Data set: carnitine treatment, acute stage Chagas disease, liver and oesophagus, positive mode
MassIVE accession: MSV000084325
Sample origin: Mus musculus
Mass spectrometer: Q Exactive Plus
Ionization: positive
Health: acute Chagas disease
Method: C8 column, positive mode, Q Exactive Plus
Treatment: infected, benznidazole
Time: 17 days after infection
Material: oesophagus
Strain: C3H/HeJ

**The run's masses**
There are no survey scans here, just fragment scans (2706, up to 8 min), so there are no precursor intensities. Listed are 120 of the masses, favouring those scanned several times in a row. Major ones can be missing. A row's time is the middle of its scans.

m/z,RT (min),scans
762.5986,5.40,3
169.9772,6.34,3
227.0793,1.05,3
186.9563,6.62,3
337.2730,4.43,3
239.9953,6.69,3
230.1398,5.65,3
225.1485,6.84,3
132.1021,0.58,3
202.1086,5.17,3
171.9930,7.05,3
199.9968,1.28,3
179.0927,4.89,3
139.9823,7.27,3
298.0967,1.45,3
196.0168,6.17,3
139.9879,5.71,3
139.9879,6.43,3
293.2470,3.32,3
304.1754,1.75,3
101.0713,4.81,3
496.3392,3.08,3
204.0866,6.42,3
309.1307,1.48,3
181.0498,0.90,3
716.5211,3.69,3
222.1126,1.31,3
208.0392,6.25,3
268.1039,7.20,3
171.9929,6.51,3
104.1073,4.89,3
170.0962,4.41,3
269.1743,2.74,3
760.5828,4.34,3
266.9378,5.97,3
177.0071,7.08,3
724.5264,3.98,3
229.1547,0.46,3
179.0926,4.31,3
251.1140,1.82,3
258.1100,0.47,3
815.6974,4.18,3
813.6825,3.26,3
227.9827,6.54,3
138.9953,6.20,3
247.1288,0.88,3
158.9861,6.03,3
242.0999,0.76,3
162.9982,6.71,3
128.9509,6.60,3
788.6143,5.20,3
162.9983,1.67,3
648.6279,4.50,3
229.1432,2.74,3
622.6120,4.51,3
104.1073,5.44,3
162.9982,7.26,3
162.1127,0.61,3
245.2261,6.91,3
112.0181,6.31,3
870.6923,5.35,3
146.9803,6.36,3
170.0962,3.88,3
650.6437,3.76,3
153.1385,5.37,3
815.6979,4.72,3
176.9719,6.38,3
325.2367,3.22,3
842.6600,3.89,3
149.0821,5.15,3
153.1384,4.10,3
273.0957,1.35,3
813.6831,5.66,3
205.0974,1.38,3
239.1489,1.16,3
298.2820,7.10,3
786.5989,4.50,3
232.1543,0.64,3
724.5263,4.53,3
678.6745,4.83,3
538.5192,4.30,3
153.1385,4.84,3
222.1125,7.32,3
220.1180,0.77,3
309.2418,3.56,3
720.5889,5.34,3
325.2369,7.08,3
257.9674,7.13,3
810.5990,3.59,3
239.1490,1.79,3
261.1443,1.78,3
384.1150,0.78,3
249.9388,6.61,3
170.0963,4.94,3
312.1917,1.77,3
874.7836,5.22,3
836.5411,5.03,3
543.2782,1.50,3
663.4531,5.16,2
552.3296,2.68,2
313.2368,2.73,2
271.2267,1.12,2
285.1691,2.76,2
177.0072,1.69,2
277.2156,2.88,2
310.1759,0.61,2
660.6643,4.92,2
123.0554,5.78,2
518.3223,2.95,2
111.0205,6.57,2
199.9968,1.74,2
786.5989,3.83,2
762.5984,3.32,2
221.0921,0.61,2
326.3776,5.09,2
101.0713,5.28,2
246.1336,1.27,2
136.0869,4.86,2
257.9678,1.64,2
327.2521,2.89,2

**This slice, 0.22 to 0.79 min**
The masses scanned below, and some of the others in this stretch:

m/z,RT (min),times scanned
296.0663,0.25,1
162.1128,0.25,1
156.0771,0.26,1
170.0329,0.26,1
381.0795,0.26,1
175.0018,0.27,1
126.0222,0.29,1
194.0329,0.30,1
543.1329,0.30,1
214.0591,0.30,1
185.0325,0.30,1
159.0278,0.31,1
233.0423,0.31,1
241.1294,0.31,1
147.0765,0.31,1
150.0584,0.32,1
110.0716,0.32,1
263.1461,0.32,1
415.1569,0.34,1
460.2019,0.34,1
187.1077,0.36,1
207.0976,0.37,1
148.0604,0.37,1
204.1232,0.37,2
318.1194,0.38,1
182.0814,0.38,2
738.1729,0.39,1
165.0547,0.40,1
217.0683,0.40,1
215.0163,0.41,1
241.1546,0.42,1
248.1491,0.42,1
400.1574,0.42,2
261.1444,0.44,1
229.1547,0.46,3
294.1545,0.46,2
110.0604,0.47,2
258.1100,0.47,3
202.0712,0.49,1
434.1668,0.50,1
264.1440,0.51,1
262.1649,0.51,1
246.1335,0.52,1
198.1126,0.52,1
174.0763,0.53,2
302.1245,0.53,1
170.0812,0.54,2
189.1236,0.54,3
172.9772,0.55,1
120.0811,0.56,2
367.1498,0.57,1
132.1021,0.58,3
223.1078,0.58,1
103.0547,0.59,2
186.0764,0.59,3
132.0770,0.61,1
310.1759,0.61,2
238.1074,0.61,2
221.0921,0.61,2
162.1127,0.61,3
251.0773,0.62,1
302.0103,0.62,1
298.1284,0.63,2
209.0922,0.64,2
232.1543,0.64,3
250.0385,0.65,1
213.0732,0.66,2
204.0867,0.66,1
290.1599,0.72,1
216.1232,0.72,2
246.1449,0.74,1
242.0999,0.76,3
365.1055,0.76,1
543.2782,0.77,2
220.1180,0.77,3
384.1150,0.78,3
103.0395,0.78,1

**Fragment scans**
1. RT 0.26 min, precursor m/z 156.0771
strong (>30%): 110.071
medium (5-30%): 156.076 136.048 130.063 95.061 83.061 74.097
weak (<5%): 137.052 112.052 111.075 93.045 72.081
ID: [M+H]+ of C6H9N3O2, probably histidine, NC(Cc1c[nH]cn1)C(=O)O. Class: Carboxylic acids and derivatives.
Structure candidates for C6H9N3O2 [M+H]+, most likely first:
histidine, NC(Cc1c[nH]cn1)C(=O)O (0.89)
other (0.11)
Fragment ions:
83.061 C4H7N2+ loss of C2H3NO2
93.045 C5H5N2+ loss of CH5NO2
95.061 C5H7N2+ loss of CH3NO2
110.071 C5H8N3+ histidine immonium
156.076 precursor

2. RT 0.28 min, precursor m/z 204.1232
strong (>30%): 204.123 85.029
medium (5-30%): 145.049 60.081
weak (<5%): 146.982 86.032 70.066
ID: Acetylcarnitine, C9H18NO4, [M]+, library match (level 2). SMILES CC(=O)OC(CC(=O)O)C[N+](C)(C)C. (Lipids and lipid-like molecules / Fatty Acyls).
Fragment ions:
60.081 C3H10N+ protonated trimethylamine
85.029 C4H5O2+ acylcarnitine marker
145.049 C6H9O4+ loss of C3H9N
204.123 precursor

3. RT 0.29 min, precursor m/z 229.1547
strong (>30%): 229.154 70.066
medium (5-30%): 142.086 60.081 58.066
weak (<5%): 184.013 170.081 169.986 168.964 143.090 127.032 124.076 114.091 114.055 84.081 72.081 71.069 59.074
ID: [M]+ of C11H21N2O3; best candidate, uncertain: Tmap, CC(C(=O)N1CCCC1C(=O)[O-])[N+](C)(C)C. Class: Carboxylic acids and derivatives.
Structure candidates for C11H20N2O3 [M]+, most likely first:
Tmap, CC(C(=O)N1CCCC1C(=O)[O-])[N+](C)(C)C (0.69)
other (0.31)
Fragment ions:
58.066 C3H8N+
60.081 C3H10N+
70.066 C4H8N+
72.081 C4H10N+
84.081 C5H10N+
114.055 C5H8NO2+
114.091 C6H12NO+
124.076 C7H10NO+
142.086 C7H12NO2+ loss of C4H9NO
170.081 C8H12NO3+ loss of C3H9N
229.154 precursor

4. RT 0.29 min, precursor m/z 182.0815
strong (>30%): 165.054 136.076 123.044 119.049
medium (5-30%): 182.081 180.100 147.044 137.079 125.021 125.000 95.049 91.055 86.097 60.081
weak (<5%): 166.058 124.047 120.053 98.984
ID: Composition C9H12NO3+; not identified further. Class: Carboxylic acids and derivatives.
Fragment ions:
91.055 C7H7+ loss of C2H5NO3
95.049 C6H7O+ loss of C3H5NO2
119.049 C8H7O+ loss of CH5NO2
123.044 C7H7O2+ loss of C2H5NO
136.076 C8H10NO+ loss of CH2O2
147.044 C9H7O2+ loss of H2O + NH3
165.054 C9H9O3+ loss of NH3
182.081 precursor

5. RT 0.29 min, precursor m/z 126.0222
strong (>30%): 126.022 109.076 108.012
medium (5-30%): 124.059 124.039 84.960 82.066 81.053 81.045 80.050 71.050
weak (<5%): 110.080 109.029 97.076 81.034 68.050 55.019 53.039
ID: Composition C2H8NO3S+; not identified further.

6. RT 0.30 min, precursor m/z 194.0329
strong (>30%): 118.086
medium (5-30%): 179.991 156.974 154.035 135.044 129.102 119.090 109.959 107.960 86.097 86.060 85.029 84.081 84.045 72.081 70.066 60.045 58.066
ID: Elutes with scan 1, and the two masses fit one molecule, C6H9N3O2, as [M+H]+ there and [M+K]+ here. That would make the ion C6H9KN3O2+.

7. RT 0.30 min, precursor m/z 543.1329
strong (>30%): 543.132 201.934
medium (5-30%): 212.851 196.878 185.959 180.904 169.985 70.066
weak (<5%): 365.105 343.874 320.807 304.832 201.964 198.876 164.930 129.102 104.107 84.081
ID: Fragments with one fitting formula: 129.102 C6H13N2O+, 104.107 C5H14NO+, 84.081 C5H10N+, 70.066 C4H8N+. Commonly read as 70.066 (proline immonium), though other structures fit.

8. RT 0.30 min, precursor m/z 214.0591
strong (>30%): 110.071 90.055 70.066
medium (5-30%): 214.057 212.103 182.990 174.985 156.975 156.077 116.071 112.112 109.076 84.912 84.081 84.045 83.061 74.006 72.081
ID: [M+K]+ of C6H13N3O3; best candidate, uncertain: Citrulline, NC(=O)NCCCC(N)C(=O)O. The call may need more than this one scan.
Structure candidates for C6H13N3O3 [M+K]+, most likely first:
Citrulline, NC(=O)NCCCC(N)C(=O)O (0.53)
other (0.47)
Fragment ions:
70.066 C4H8N+
72.081 C4H10N+
83.061 C4H7N2+
84.045 C4H6NO+
84.081 C5H10N+
90.055 C3H8NO2+
109.076 C6H9N2+
110.071 C5H8N3+
116.071 C5H10NO2+ loss of CH3KN2O
156.077 C6H10N3O2+
214.057 precursor

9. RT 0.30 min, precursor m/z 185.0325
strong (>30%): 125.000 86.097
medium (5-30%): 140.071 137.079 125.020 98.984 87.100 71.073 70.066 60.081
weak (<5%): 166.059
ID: Best ion formula, uncertain: C5H10KN2O3+. Another ion of the same compound would help confirm this.
Fragment ions:
60.081 C3H10N+
70.066 C4H8N+
98.984 C2H4KO2+ loss of C3H6N2O
125.000 C4H6KO2+ loss of CH4N2O

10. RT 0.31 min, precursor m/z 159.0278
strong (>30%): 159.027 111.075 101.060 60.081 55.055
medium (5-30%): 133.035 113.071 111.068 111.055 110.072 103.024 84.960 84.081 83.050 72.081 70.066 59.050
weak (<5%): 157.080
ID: Fragments with one fitting formula: 83.050 C5H7O+, 59.050 C3H7O+, 55.055 C4H7+.

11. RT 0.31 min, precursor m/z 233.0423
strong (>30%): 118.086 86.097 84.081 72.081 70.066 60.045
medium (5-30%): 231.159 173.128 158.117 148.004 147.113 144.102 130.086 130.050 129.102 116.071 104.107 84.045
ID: Fragments with one fitting formula: 130.050 C5H8NO3+, 116.071 C5H10NO2+, 84.081 C5H10N+, 84.045 C4H6NO+, 72.081 C4H10N+, 70.066 C4H8N+, 60.045 C2H6NO+. Commonly read as 84.081 (lysine or pipecolate immonium), 84.045 (glutamate or glutamine fragment), 70.066 (proline immonium), though other structures fit.

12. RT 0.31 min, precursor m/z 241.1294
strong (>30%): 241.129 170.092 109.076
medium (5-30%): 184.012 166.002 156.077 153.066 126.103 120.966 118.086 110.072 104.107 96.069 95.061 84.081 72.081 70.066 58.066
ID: [M+H]+ of C10H16N4O3, probably Anserine, Cn1cncc1CC(NC(=O)CCN)C(=O)O.
Structure candidates for C10H16N4O3 [M+H]+, most likely first:
Anserine, Cn1cncc1CC(NC(=O)CCN)C(=O)O (0.82)
Balenine, Cn1cnc(CC(NC(=O)CCN)C(=O)O)c1 (0.03)
other (0.15)
Fragment ions:
58.066 C3H8N+
70.066 C4H8N+
72.081 C4H10N+
84.081 C5H10N+
95.061 C5H7N2+
104.107 C5H14NO+
109.076 C6H9N2+
110.072 C5H8N3+ histidine immonium
118.086 C5H12NO2+
126.103 C6H12N3+
153.066 C7H9N2O2+ loss of C3H8N2O
156.077 C6H10N3O2+ loss of C4H7NO
170.092 C7H12N3O2+ loss of C3H5NO
241.129 precursor

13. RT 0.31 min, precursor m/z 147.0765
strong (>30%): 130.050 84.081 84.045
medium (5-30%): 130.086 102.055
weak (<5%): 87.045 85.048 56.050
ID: Level 2: Glutamine | C5H10N2O3 | [M+H]+ | NC(=O)CCC(N)C(=O)O.
Fragment ions:
56.050 C3H6N+ loss of C2H5NO3
84.045 C4H6NO+ loss of CH5NO2
102.055 C4H8NO2+ loss of CH3NO
130.050 C5H8NO3+ loss of NH3

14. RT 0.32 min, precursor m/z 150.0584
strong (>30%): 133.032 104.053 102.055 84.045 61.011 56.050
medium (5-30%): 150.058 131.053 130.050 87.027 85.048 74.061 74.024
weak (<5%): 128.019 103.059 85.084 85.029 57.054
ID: C5H11NO2S, [M+H]+: Methionine or an isomer (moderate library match). CSCCC(N)C(=O)O. (Carboxylic acids and derivatives).
Fragment ions:
56.050 C3H6N+ loss of C2H6O2S
61.011 C2H5S+ loss of C3H7NO2
74.024 C2H4NO2+ loss of C3H8S
74.061 C3H8NO+ loss of C2H4OS
84.045 C4H6NO+
85.029 C4H5O2+
87.027 C4H7S+ loss of CH5NO2
102.055 C4H8NO2+ loss of CH4S
104.053 C4H10NS+ loss of CH2O2
133.032 C5H9O2S+ loss of NH3
150.058 precursor

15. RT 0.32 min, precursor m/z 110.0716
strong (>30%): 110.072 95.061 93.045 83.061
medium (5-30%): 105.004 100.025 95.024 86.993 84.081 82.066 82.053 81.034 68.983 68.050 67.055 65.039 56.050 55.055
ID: Composition C5H8N3+; not identified further. May be an in-source fragment.
Fragment ions:
55.055 C4H7+ loss of CHN3
56.050 C3H6N+ loss of C2H2N2
68.050 C4H6N+ loss of CH2N2
83.061 C4H7N2+ loss of HCN
93.045 C5H5N2+ loss of NH3
110.072 precursor

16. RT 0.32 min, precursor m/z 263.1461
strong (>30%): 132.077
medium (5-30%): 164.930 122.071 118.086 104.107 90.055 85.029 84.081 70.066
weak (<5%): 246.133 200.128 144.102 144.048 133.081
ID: [2M+H]+ of C4H9N3O2; best candidate, uncertain: Creatine, CN(CC(=O)O)C(=N)N. Another ion of the same compound would help confirm this.
Fragment ions:
70.066 C4H8N+
84.081 C5H10N+
85.029 C4H5O2+
90.055 C3H8NO2+
104.107 C5H14NO+
118.086 C5H12NO2+
122.071 C6H8N3+
132.077 C4H10N3O2+

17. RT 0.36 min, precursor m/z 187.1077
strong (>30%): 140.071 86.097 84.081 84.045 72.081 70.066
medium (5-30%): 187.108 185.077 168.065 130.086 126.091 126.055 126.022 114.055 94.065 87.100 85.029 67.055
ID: Composition C8H15N2O3+; not identified further.
Structure candidates, most likely first:
pyridoxine, Cc1ncc(CO)c(CO)c1O as [M+NH4]+ (0.28)
Alanyl-proline, CC(N)C(=O)N1CCCC1C(=O)O as [M+H]+ (0.04)
other (0.68)
Fragment ions:
67.055 C5H7+
70.066 C4H8N+
72.081 C4H10N+
84.045 C4H6NO+
84.081 C5H10N+
85.029 C4H5O2+
86.097 C5H12N+
94.065 C6H8N+ loss of C2H7NO3
114.055 C5H8NO2+ loss of C3H7NO
126.055 C6H8NO2+ loss of C2H7NO
126.091 C7H12NO+ loss of CH3NO2
130.086 C6H12NO2+ loss of C2H3NO
140.071 C7H10NO2+ loss of CH5NO
187.108 precursor

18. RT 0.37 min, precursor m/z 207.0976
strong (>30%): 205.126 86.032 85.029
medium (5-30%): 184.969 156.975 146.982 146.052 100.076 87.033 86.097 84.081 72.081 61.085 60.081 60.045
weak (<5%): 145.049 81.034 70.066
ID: Fragments with one fitting formula: 100.076 C5H10NO+, 85.029 C4H5O2+, 72.081 C4H10N+, 60.081 C3H10N+, 60.045 C2H6NO+. Commonly read as 85.029 (the acylcarnitine marker), though other structures fit.

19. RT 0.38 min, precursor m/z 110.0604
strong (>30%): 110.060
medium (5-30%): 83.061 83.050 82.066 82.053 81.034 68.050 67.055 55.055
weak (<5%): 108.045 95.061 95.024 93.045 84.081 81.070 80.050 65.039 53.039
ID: Composition C6H8NO+; not identified further.
Fragment ions:
53.039 C4H5+ loss of C2H3NO
55.055 C4H7+ loss of C2HNO
65.039 C5H5+ loss of CH3NO
67.055 C5H7+ loss of HNCO
68.050 C4H6N+ loss of C2H2O
80.050 C5H6N+ loss of CH2O
81.034 C5H5O+ loss of CH3N
82.066 C5H8N+ loss of CO
83.050 C5H7O+ loss of HCN
110.060 precursor

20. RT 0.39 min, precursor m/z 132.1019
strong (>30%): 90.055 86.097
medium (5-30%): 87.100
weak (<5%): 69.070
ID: Composition C6H14NO2+; not identified further. Class: Carboxylic acids and derivatives.
Fragment ions:
86.097 C5H12N+ loss of CH2O2
90.055 C3H8NO2+ loss of C3H6

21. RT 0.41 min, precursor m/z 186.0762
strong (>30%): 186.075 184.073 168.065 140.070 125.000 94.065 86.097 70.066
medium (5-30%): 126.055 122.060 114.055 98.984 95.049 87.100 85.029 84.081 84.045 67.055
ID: Best formula C8H11NO4 as [M+H]+; not identified further.
Fragment ions:
67.055 C5H7+
70.066 C4H8N+
84.045 C4H6NO+
84.081 C5H10N+
85.029 C4H5O2+
86.097 C5H12N+ loss of C3O4
94.065 C6H8N+ loss of C2H4O4
95.049 C6H7O+ loss of C2H5NO3
114.055 C5H8NO2+ loss of C3H4O2
122.060 C7H8NO+ loss of CH2O2 + H2O
126.055 C6H8NO2+ loss of C2H4O2
140.070 C7H10NO2+ loss of CH2O2
168.065 C8H10NO3+ loss of H2O

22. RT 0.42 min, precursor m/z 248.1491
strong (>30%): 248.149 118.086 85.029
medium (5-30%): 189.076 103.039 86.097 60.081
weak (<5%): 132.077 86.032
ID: Fragments are those of a acylcarnitine. Mass fits CAR 4:0;O, C11H21NO5, as [M+H]+.
Fragment ions:
60.081 C3H10N+
85.029 C4H5O2+
86.097 C5H12N+
103.039 C4H7O3+
118.086 C5H12NO2+
189.076 C8H13O5+ loss of C3H9N
248.149 precursor

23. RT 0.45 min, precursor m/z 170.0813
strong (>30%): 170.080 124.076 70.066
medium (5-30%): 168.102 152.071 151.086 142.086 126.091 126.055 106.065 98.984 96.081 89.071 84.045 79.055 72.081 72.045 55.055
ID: Composition C8H12NO3+; not identified further.
Fragment ions:
55.055 C4H7+
70.066 C4H8N+
72.045 C3H6NO+ loss of C5H6O2
72.081 C4H10N+ loss of C4H2O3
79.055 C6H7+ loss of C2H5NO3
84.045 C4H6NO+ loss of C4H6O2
96.081 C6H10N+ loss of C2H2O3
106.065 C7H8N+ loss of CH2O2 + H2O
124.076 C7H10NO+ loss of CH2O2
126.055 C6H8NO2+ loss of C2H4O
126.091 C7H12NO+ loss of CO2
142.086 C7H12NO2+ loss of CO
152.071 C8H10NO2+ loss of H2O
170.080 precursor

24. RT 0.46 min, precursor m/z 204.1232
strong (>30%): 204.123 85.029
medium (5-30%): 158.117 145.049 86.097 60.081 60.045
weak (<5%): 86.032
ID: [M]+, C9H18NO4, CC(=O)OC(CC(=O)O)C[N+](C)(C)C, Acetylcarnitine [level 2]. Class: Lipids and lipid-like molecules / Fatty Acyls.
Fragment ions:
60.081 C3H10N+ protonated trimethylamine
85.029 C4H5O2+ acylcarnitine marker
145.049 C6H9O4+ loss of C3H9N
204.123 precursor

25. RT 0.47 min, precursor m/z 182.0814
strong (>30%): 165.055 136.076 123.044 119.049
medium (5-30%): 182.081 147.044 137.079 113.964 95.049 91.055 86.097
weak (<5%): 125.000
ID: Composition C9H12NO3+; not identified further.
Fragment ions:
91.055 C7H7+ loss of C2H5NO3
95.049 C6H7O+ loss of C3H5NO2
119.049 C8H7O+ loss of CH5NO2
123.044 C7H7O2+ loss of C2H5NO
136.076 C8H10NO+ loss of CH2O2
147.044 C9H7O2+ loss of H2O + NH3
165.055 C9H9O3+ loss of NH3
182.081 precursor

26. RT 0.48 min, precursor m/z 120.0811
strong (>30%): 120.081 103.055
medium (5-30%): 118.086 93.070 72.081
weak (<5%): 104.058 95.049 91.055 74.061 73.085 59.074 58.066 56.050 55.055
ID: Composition C8H10N+; not identified further.
Fragment ions:
55.055 C4H7+ loss of C4H3N
56.050 C3H6N+ loss of C5H4
91.055 C7H7+ loss of CH3N
93.070 C7H9+ loss of HCN
103.055 C8H7+ loss of NH3
120.081 precursor

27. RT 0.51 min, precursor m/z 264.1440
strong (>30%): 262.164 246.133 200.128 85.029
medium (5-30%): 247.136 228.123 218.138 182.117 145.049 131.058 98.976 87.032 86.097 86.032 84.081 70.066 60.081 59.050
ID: Fragments are those of a acylcarnitine. Mass fits CAR 4:0;O2, C11H21NO6, as [M+H]+. Only the carbons, unsaturation and extra oxygens of the chain are known.
Fragment ions:
59.050 C3H7O+
60.081 C3H10N+
70.066 C4H8N+
84.081 C5H10N+
85.029 C4H5O2+
86.097 C5H12N+
145.049 C6H9O4+
182.117 C10H16NO2+
200.128 C10H18NO3+ loss of CH2O2 + H2O
228.123 C11H18NO4+ loss of 2 H2O
246.133 C11H20NO5+ loss of H2O

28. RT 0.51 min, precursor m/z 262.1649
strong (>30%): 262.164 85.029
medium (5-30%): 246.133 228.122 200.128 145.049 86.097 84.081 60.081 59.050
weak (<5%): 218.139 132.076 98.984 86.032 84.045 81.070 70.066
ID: acylcarnitine; CAR 5:0;O; C12H23NO5; [M+H]+. The places of the oxygens and of any double bond are not determined.
Fragment ions:
59.050 C3H7O+
60.081 C3H10N+
70.066 C4H8N+
84.081 C5H10N+
85.029 C4H5O2+
86.097 C5H12N+
145.049 C6H9O4+
200.128 C10H18NO3+ loss of C2H6O2
246.133 C11H20NO5+ loss of CH4
262.164 precursor

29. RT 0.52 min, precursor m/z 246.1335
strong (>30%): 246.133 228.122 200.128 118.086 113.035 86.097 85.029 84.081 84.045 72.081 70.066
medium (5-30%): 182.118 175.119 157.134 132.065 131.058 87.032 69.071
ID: Elutes with scan 27, and together they fit one molecule, C11H21NO6, as [M+H]+ there and [M+H-H2O]+ here. Without that clue: Level 3: CAR 4:1;O | C11H19NO5 | [M+H]+. The places of the oxygens and of any double bond are not determined.
Fragment ions:
69.071 C5H9+
70.066 C4H8N+
72.081 C4H10N+
84.045 C4H6NO+
84.081 C5H10N+
85.029 C4H5O2+
86.097 C5H12N+
118.086 C5H12NO2+
132.065 C5H10NO3+
182.118 C10H16NO2+ loss of CH2O2 + H2O
200.128 C10H18NO3+ loss of CH2O2
246.133 precursor

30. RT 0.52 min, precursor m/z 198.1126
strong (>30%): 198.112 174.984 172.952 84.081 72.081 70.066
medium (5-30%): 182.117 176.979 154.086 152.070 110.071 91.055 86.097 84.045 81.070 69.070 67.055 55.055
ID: Composition C10H16NO3+; not identified further.
Fragment ions:
55.055 C4H7+
67.055 C5H7+
69.070 C5H9+
70.066 C4H8N+
72.081 C4H10N+
81.070 C6H9+
84.045 C4H6NO+
84.081 C5H10N+
86.097 C5H12N+
91.055 C7H7+
152.070 C8H10NO2+ loss of C2H6O
154.086 C8H12NO2+ loss of C2H4O
198.112 precursor

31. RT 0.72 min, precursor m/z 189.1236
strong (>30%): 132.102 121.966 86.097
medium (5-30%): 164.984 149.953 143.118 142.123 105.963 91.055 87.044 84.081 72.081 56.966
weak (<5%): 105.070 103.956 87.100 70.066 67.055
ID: Ion C8H17N2O3+, likely [M+H]+ of C8H16N2O3; structure open. Class: Carboxylic acids and derivatives.
Structure candidates for C8H16N2O3 [M+H]+, most likely first:
Gly-Leu, CC(C)CC(NC(=O)CN)C(=O)O (0.21)
Gly-Ile, CCC(C)C(NC(=O)CN)C(=O)O (0.16)
other (0.63)
Fragment ions:
67.055 C5H7+
70.066 C4H8N+
72.081 C4H10N+
84.081 C5H10N+
86.097 C5H12N+
87.044 C4H7O2+
91.055 C7H7+
132.102 C6H14NO2+ loss of C2H3NO
143.118 C7H15N2O+ loss of CH2O2

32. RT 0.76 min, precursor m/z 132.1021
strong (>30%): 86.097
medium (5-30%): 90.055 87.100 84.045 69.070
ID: Ion C6H14NO2+, likely [M+H]+ of C6H13NO2; structure open. Class: Carboxylic acids and derivatives.
Structure candidates for C6H13NO2 [M+H]+, most likely first:
Leucine, CC(C)CC(N)C(=O)O (0.24)
Isoleucine, CCC(C)C(N)C(=O)O (0.05)
other (0.71)
Fragment ions:
69.070 C5H9+ loss of CH5NO2
84.045 C4H6NO+
86.097 C5H12N+ loss of CH2O2
90.055 C3H8NO2+ loss of C3H6

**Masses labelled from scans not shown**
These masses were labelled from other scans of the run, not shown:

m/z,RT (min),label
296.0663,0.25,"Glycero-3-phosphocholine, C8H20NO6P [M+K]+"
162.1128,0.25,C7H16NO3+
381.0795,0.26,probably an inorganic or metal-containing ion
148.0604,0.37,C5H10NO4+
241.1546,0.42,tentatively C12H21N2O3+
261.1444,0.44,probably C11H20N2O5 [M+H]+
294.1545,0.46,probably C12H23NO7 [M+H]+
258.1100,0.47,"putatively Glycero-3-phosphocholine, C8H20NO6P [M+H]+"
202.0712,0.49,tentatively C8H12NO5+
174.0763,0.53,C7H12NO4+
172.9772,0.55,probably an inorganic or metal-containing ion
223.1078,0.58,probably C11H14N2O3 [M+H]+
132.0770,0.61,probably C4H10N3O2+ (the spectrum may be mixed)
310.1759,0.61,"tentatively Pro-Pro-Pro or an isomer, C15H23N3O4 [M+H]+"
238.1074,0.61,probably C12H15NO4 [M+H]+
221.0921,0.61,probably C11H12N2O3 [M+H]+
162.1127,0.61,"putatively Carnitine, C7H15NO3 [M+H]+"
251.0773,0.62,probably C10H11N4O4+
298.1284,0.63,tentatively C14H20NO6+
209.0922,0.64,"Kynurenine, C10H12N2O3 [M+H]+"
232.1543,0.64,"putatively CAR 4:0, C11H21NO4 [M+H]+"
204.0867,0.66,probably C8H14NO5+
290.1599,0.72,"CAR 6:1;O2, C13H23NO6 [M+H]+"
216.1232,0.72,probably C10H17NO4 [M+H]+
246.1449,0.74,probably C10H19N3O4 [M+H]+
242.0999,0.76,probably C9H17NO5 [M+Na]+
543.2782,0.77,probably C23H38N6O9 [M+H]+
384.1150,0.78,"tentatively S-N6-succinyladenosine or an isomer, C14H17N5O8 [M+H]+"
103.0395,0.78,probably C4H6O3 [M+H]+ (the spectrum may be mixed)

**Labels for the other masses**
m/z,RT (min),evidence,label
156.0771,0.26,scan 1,"likely histidine, C6H9N3O2 [M+H]+"
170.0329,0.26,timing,probably [M+K]+ of the molecule that gives 263.1461 (tentatively Creatine)
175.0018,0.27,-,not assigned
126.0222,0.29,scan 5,probably C2H8NO3S+
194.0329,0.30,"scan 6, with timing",probably [M+K]+ of the molecule that gives 156.0771 (likely histidine)
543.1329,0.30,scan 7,not assigned
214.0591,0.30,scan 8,"tentatively Citrulline, C6H13N3O3 [M+K]+"
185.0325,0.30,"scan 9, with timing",probably [M+K]+ of the molecule that gives 147.0765 (putatively Glutamine)
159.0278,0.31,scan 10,not assigned
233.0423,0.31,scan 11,not assigned
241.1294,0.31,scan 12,"likely Anserine, C10H16N4O3 [M+H]+"
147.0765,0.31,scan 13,"putatively Glutamine, C5H10N2O3 [M+H]+"
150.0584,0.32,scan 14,"tentatively Methionine or an isomer, C5H11NO2S [M+H]+"
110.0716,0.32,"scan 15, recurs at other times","C5H8N3+ (perhaps background, or a peak's tail)"
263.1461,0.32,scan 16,"tentatively Creatine, C4H9N3O2 [2M+H]+"
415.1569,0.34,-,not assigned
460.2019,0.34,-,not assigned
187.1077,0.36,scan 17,C8H15N2O3+
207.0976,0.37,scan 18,not assigned
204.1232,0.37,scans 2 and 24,"putatively Acetylcarnitine, C9H18NO4 [M]+"
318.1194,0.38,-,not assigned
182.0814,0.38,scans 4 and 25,C9H12NO3+
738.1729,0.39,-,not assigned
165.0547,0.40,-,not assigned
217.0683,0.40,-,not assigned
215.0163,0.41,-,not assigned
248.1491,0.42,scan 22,"CAR 4:0;O, C11H21NO5 [M+H]+"
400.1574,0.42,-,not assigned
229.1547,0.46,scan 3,"tentatively Tmap, C11H21N2O3 [M]+"
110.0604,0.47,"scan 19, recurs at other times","C6H8NO+ (perhaps background, or a peak's tail)"
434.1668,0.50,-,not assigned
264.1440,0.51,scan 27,"CAR 4:0;O2, C11H21NO6 [M+H]+"
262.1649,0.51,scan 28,"CAR 5:0;O, C12H23NO5 [M+H]+"
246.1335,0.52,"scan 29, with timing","CAR 4:1;O, C11H19NO5 [M+H]+, though it may just be [M+H-H2O]+ of the molecule that gives 264.1440 (CAR 4:0;O2)"
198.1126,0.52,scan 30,C10H16NO3+
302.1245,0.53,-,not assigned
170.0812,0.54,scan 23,C8H12NO3+
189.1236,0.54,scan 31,probably C8H16N2O3 [M+H]+
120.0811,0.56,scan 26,C8H10N+
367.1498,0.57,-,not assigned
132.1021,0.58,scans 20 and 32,probably C6H13NO2 [M+H]+
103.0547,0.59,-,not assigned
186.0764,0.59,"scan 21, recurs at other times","probably C8H11NO4 [M+H]+ (perhaps background, or a peak's tail)"
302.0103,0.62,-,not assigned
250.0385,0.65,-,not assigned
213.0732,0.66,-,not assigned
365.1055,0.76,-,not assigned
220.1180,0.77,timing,probably [M+H]+ of the molecule that gives 242.0999 (C9H17NO5)

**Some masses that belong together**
- At 0.26 min, 2 masses probably come from one molecule, likely histidine (C6H9N3O2): 156.0771 [M+H]+ and 194.0329 [M+K]+.
- At 0.31 min, 2 masses probably come from one molecule, putatively Glutamine (C5H10N2O3): 147.0765 [M+H]+ and 185.0325 [M+K]+.
- At 0.32 min, 2 masses probably come from one molecule, tentatively Creatine (C4H9N3O2): 263.1461 [2M+H]+ and 170.0329 [M+K]+.
- At 0.76 min, 2 masses probably come from one molecule, C9H17NO5: 242.0999 [M+Na]+ and 220.1180 [M+H]+.